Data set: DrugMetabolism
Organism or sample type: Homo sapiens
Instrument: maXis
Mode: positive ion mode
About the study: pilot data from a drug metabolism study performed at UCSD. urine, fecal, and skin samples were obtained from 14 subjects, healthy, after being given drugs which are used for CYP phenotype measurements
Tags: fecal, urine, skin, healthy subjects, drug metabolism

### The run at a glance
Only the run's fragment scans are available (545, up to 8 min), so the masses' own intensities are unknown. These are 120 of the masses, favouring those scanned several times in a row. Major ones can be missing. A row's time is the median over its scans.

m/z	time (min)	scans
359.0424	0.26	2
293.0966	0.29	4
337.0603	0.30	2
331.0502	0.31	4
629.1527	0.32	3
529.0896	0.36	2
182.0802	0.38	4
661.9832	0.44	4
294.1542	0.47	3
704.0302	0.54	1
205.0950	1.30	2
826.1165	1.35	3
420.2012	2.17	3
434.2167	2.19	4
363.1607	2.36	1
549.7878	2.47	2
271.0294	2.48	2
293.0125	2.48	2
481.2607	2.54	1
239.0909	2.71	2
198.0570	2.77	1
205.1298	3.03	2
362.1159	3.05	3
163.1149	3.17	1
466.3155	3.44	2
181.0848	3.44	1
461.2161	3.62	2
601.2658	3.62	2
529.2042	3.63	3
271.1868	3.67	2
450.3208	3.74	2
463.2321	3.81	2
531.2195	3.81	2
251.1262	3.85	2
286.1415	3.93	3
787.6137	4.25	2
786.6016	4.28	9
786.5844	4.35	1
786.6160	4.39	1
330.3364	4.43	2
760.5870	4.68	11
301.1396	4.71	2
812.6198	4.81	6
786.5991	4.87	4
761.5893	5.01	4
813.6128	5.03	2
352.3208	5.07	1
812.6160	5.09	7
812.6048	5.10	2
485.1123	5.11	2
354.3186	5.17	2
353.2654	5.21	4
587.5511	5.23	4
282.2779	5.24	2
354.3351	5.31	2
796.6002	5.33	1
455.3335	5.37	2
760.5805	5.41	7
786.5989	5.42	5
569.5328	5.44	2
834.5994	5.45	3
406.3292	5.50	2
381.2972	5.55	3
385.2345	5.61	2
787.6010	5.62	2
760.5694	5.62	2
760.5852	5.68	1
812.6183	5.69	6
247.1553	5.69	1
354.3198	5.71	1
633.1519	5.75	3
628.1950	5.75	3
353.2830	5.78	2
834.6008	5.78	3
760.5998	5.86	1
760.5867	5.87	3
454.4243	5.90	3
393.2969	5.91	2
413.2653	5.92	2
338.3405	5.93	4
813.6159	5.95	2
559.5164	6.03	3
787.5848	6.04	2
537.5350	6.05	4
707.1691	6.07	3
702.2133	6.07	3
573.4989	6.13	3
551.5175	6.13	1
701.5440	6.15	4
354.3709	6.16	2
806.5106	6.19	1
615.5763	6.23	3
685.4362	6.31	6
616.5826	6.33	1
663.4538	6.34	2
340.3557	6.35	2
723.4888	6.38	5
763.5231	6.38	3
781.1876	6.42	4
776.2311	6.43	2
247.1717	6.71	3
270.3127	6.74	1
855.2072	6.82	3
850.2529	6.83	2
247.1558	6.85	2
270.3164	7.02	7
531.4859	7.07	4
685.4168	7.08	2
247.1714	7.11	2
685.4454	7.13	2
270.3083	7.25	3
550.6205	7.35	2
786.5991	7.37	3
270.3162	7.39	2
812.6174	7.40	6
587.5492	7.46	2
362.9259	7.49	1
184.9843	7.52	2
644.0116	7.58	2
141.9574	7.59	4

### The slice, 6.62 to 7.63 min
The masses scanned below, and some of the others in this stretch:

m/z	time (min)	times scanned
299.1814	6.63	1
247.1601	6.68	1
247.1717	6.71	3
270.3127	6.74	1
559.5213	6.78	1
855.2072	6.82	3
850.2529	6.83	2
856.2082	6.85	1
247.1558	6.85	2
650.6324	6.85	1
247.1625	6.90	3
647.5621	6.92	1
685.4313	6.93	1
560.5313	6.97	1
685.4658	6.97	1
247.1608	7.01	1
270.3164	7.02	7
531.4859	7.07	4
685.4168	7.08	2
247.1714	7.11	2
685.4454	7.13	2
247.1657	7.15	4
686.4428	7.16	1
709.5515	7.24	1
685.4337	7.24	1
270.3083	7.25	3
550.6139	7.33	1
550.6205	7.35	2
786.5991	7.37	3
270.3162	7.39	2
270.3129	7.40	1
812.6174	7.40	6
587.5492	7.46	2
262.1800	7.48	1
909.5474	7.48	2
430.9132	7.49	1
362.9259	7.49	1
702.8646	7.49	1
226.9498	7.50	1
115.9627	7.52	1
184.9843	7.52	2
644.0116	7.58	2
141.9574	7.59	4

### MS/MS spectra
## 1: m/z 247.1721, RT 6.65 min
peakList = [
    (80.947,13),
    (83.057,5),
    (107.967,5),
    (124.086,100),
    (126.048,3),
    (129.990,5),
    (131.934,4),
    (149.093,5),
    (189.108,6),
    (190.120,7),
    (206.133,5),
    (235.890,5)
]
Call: Ranked ion formulas (unconfirmed): C13H27O2S+, score 0.45.

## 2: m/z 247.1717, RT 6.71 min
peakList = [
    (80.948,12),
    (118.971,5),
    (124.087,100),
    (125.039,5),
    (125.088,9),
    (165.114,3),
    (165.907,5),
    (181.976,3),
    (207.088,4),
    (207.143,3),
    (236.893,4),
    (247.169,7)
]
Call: Best ion formula, uncertain: C16H23O2+.

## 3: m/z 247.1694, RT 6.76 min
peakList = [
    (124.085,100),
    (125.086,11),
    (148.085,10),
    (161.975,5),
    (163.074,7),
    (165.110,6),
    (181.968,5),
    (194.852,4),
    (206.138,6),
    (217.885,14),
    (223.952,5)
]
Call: Best ion formula, uncertain: C16H23O2+. A better scan would help confirm this. Much of the strong signal is not assigned to this ion.

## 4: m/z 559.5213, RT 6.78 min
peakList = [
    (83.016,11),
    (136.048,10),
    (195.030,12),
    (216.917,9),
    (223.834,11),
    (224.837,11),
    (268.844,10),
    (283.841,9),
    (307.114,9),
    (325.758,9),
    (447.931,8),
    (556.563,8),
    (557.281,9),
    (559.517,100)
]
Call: The ion is C34H68N2NaO2+. Another ion of the same compound would help confirm this.

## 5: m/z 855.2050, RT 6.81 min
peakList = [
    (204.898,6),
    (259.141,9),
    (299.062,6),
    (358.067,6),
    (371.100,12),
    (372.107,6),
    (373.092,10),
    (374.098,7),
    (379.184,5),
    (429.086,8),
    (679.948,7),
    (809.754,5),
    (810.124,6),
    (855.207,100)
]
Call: Best ion formula, uncertain: C42H40NaO18+. A better scan would help confirm this.
Assigned peaks:
  299.062 C9H15O11+
  371.100 C25H16NaO2+
  379.184 C22H28NaO4+
  855.207 C42H40NaO18+ (precursor)

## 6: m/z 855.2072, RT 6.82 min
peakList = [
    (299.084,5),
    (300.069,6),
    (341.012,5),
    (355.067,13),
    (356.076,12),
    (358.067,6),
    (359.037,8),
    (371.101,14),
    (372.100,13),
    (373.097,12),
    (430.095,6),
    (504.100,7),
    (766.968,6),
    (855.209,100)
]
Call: Best ion formula, uncertain: C42H40NaO18+. A better scan would help confirm this.

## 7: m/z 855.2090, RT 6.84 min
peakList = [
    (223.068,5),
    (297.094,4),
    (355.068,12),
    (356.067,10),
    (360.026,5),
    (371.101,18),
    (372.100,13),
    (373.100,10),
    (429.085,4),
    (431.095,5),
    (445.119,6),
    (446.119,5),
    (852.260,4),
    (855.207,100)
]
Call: Likely siloxane background ion. A better scan would help confirm this.

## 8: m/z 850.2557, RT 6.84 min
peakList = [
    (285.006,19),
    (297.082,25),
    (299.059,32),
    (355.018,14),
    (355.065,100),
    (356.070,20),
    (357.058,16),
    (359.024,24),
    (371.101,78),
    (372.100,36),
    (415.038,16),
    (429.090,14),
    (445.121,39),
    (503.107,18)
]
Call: Likely siloxane background ion. A better scan would help confirm this.

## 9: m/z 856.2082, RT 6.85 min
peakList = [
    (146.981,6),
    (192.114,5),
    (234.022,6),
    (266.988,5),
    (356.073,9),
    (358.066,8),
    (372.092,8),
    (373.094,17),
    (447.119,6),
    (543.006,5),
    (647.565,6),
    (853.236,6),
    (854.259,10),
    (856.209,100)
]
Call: Best ion formula, uncertain: C42H40NaO18+. The selected precursor is its M+1 isotope peak.

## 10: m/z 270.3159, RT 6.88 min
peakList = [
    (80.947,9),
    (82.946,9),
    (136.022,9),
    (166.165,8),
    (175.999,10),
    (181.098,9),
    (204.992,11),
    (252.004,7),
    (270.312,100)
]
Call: Best ion formula, uncertain: C18H40N+.

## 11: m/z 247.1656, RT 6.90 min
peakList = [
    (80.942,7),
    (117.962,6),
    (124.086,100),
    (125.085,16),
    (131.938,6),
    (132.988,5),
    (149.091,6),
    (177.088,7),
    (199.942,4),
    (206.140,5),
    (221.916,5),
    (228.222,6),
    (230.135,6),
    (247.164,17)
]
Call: Best ion formula, uncertain: C12H19N6+. A better scan would help confirm this.
Assigned peaks:
  124.086 C6H10N3+
  177.088 C7H9N6+
  206.140 C10H16N5+
  247.164 C12H19N6+ (precursor)

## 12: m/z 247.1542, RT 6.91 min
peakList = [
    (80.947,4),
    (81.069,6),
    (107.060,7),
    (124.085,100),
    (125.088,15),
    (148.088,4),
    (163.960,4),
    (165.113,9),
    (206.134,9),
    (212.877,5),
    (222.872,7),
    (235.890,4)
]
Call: Best ion formula, uncertain: C12H23O5+. The call may need more than this one scan. Much of the strong signal is not assigned to this ion.

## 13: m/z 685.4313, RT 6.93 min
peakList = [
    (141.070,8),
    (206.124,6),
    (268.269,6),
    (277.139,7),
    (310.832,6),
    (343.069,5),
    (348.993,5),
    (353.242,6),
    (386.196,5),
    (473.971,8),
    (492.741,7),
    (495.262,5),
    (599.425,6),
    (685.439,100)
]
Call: Best ion formula, uncertain: C42H63NaO4P+. Another ion of the same compound would help confirm this.

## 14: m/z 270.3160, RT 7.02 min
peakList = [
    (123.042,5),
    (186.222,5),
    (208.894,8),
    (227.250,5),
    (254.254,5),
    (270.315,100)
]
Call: Best ion formula, uncertain: C18H40N+.

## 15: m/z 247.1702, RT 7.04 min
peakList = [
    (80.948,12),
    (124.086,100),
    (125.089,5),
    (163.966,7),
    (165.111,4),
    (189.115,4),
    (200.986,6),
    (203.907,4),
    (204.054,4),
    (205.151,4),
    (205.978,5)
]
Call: Best ion formula, uncertain: C16H23O2+. A better scan would help confirm this. Much of the strong signal is not assigned to this ion.

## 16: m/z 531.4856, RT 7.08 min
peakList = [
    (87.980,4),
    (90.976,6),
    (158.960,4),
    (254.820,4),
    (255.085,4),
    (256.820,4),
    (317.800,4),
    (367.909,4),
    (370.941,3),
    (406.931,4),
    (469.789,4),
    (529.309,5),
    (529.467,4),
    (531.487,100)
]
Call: The ion is C32H64N2NaO2+. Another ion of the same compound would help confirm this.

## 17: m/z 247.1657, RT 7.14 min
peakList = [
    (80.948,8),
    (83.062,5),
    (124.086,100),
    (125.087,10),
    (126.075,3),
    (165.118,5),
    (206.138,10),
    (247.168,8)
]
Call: Best ion formula, uncertain: C12H19N6+. A better scan would help confirm this.
Assigned peaks:
  124.086 C6H10N3+
  206.138 C10H16N5+

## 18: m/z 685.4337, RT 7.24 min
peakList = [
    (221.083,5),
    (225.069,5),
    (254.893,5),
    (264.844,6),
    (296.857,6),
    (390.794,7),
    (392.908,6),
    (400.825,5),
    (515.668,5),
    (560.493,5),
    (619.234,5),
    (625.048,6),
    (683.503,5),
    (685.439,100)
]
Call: Best ion formula, uncertain: C42H63NaO4P+. Another ion of the same compound would help confirm this.

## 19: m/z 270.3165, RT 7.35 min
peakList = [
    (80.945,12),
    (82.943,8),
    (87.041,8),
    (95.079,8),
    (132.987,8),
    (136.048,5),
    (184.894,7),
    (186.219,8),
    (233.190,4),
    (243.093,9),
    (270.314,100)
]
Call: Best ion formula, uncertain: C18H40N+.

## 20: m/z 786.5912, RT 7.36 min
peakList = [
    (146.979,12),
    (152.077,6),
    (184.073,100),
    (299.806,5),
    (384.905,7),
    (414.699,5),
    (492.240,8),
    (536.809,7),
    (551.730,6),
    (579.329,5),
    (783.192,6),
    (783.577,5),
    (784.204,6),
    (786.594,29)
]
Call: The ion is C44H85NO8P+. Class: Glycerophospholipids. A better scan would help confirm this.
Assigned peaks:
  184.073 C5H15NO4P+
  786.594 C44H85NO8P+ (precursor)

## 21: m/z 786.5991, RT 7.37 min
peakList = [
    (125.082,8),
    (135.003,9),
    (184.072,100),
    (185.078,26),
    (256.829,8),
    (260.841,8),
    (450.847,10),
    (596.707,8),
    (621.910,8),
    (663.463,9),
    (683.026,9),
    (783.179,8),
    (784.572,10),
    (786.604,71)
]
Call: Fragments are those of a phosphatidylcholine. Mass fits PC 36:2, C44H84NO8P, as [M+H]+.
Assigned peaks:
  184.072 C5H15NO4P+
  786.604 C44H85NO8P+ (precursor)

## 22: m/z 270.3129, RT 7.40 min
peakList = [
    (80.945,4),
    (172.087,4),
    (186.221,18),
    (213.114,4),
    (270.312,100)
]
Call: The ion is C18H40N+. Class: Organonitrogen compounds. A better scan would help confirm this.
Assigned peaks:
  186.221 C12H28N+
  270.312 C18H40N+ (precursor)

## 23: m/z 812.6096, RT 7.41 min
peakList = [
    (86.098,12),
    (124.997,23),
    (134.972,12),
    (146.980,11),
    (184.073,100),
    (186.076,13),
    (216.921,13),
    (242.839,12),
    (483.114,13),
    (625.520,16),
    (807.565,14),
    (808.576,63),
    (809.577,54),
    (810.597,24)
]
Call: The ion is C46H87NO8P+. A better scan would help confirm this.

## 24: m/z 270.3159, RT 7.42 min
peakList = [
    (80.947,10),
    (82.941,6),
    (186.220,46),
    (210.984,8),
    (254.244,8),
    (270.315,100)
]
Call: The ion is C18H40N+. Class: Organonitrogen compounds.
Assigned peaks:
  186.220 C12H28N+
  270.315 C18H40N+ (precursor)

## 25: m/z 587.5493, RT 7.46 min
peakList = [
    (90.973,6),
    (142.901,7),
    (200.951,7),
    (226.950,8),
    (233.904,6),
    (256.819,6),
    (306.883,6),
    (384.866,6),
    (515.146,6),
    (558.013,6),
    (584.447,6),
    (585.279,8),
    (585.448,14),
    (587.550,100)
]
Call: Best ion formula, uncertain: C36H72N2NaO2+. Another ion of the same compound would help confirm this.

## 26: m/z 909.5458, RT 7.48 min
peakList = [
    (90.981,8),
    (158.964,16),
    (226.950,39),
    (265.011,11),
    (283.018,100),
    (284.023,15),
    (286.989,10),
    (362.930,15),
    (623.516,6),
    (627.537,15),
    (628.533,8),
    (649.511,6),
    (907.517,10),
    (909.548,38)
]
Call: Likely formula C47H83O13P ([M+Na]+, ion C47H83NaO13P+). Class: Glycerophospholipids.

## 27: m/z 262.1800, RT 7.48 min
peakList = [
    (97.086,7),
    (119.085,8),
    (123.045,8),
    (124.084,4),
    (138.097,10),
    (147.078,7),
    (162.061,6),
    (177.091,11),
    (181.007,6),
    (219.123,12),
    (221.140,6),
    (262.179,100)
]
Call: Best ion formula, uncertain: C16H24NO2+.
Assigned peaks:
  119.085 C9H11+
  123.045 C7H7O2+
  147.078 C10H11O+
  177.091 C11H13O2+
  262.179 C16H24NO2+ (precursor)
Ranked candidates for C16H23NO2 [M+H]+:
  COc1cc2c(cc1CNCC=C(C)C)OC(C)C2 0.09
  CC=CCCNCc1cc2c(cc1OC)CC(C)O2 0.03
  not listed 0.88

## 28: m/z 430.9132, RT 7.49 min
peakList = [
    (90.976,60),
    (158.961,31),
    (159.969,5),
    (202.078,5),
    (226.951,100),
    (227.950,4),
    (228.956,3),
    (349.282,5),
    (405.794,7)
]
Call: Likely salt cluster ion.

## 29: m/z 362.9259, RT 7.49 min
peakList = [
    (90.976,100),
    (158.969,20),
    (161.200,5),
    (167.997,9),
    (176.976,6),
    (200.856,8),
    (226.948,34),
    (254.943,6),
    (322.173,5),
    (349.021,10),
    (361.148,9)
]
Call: Likely salt cluster ion.

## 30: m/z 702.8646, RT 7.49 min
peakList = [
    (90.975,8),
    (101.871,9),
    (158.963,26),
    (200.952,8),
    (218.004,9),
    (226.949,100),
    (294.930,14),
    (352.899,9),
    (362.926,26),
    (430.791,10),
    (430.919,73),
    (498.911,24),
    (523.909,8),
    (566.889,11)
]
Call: Likely salt cluster ion. A better scan would help confirm this.

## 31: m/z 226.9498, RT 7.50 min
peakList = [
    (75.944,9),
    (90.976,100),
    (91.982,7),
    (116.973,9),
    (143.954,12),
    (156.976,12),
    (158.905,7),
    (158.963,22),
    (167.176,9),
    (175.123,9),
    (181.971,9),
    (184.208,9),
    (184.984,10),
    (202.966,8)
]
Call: Likely salt cluster ion. A better scan would help confirm this.

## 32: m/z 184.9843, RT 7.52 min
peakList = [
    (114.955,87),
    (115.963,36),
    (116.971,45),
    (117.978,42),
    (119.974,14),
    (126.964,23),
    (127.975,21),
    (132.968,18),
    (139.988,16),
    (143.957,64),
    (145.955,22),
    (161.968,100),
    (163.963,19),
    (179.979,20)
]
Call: Likely inorganic or metal-containing ion.

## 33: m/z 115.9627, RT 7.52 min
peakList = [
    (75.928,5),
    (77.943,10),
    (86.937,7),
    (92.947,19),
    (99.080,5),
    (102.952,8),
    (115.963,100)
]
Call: Likely inorganic or metal-containing ion. A better scan would help confirm this.

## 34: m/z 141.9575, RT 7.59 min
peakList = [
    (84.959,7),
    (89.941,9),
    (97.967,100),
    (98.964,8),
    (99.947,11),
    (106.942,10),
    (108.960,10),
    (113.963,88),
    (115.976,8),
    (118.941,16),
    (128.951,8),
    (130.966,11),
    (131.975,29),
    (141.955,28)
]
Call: Likely inorganic or metal-containing ion.

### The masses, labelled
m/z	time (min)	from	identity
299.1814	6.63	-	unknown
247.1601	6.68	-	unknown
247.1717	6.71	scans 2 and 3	tentatively C16H23O2+
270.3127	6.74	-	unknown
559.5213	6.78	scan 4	probably C34H68N2NaO2+
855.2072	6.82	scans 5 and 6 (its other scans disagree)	tentatively C42H40NaO18+
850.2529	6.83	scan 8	probably a siloxane background ion
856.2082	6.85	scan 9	perhaps an isotope peak of C42H40NaO18+
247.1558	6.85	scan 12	tentatively C12H23O5+ (the spectrum may be mixed)
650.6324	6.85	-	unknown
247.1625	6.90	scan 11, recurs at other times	tentatively C12H19N6+ (perhaps background, or a peak's tail)
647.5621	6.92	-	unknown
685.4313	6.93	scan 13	tentatively C42H63NaO4P+
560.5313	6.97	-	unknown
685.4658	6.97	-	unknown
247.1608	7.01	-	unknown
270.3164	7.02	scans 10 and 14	tentatively C18H40N+
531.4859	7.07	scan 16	probably C32H64N2NaO2+
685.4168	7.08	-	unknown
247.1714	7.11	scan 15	tentatively C16H23O2+ (the spectrum may be mixed)
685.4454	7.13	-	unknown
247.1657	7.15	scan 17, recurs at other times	tentatively C12H19N6+ (perhaps background, or a peak's tail)
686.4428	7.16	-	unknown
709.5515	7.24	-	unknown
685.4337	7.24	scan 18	tentatively C42H63NaO4P+
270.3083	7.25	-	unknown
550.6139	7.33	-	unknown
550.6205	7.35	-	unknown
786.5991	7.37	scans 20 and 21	PC 36:2, C44H84NO8P [M+H]+
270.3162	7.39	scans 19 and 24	tentatively C18H40N+
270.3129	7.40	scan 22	probably C18H40N+
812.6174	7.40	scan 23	probably C46H87NO8P+
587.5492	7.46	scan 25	tentatively C36H72N2NaO2+
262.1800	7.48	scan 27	tentatively C16H24NO2+
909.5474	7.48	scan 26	probably C47H83O13P [M+Na]+
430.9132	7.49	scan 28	probably a salt cluster ion
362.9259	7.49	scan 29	probably a salt cluster ion
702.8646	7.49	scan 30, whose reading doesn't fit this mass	unknown
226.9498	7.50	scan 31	probably a salt cluster ion
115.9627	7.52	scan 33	probably an inorganic or metal-containing ion
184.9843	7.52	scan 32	probably an inorganic or metal-containing ion
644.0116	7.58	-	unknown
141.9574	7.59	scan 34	probably an inorganic or metal-containing ion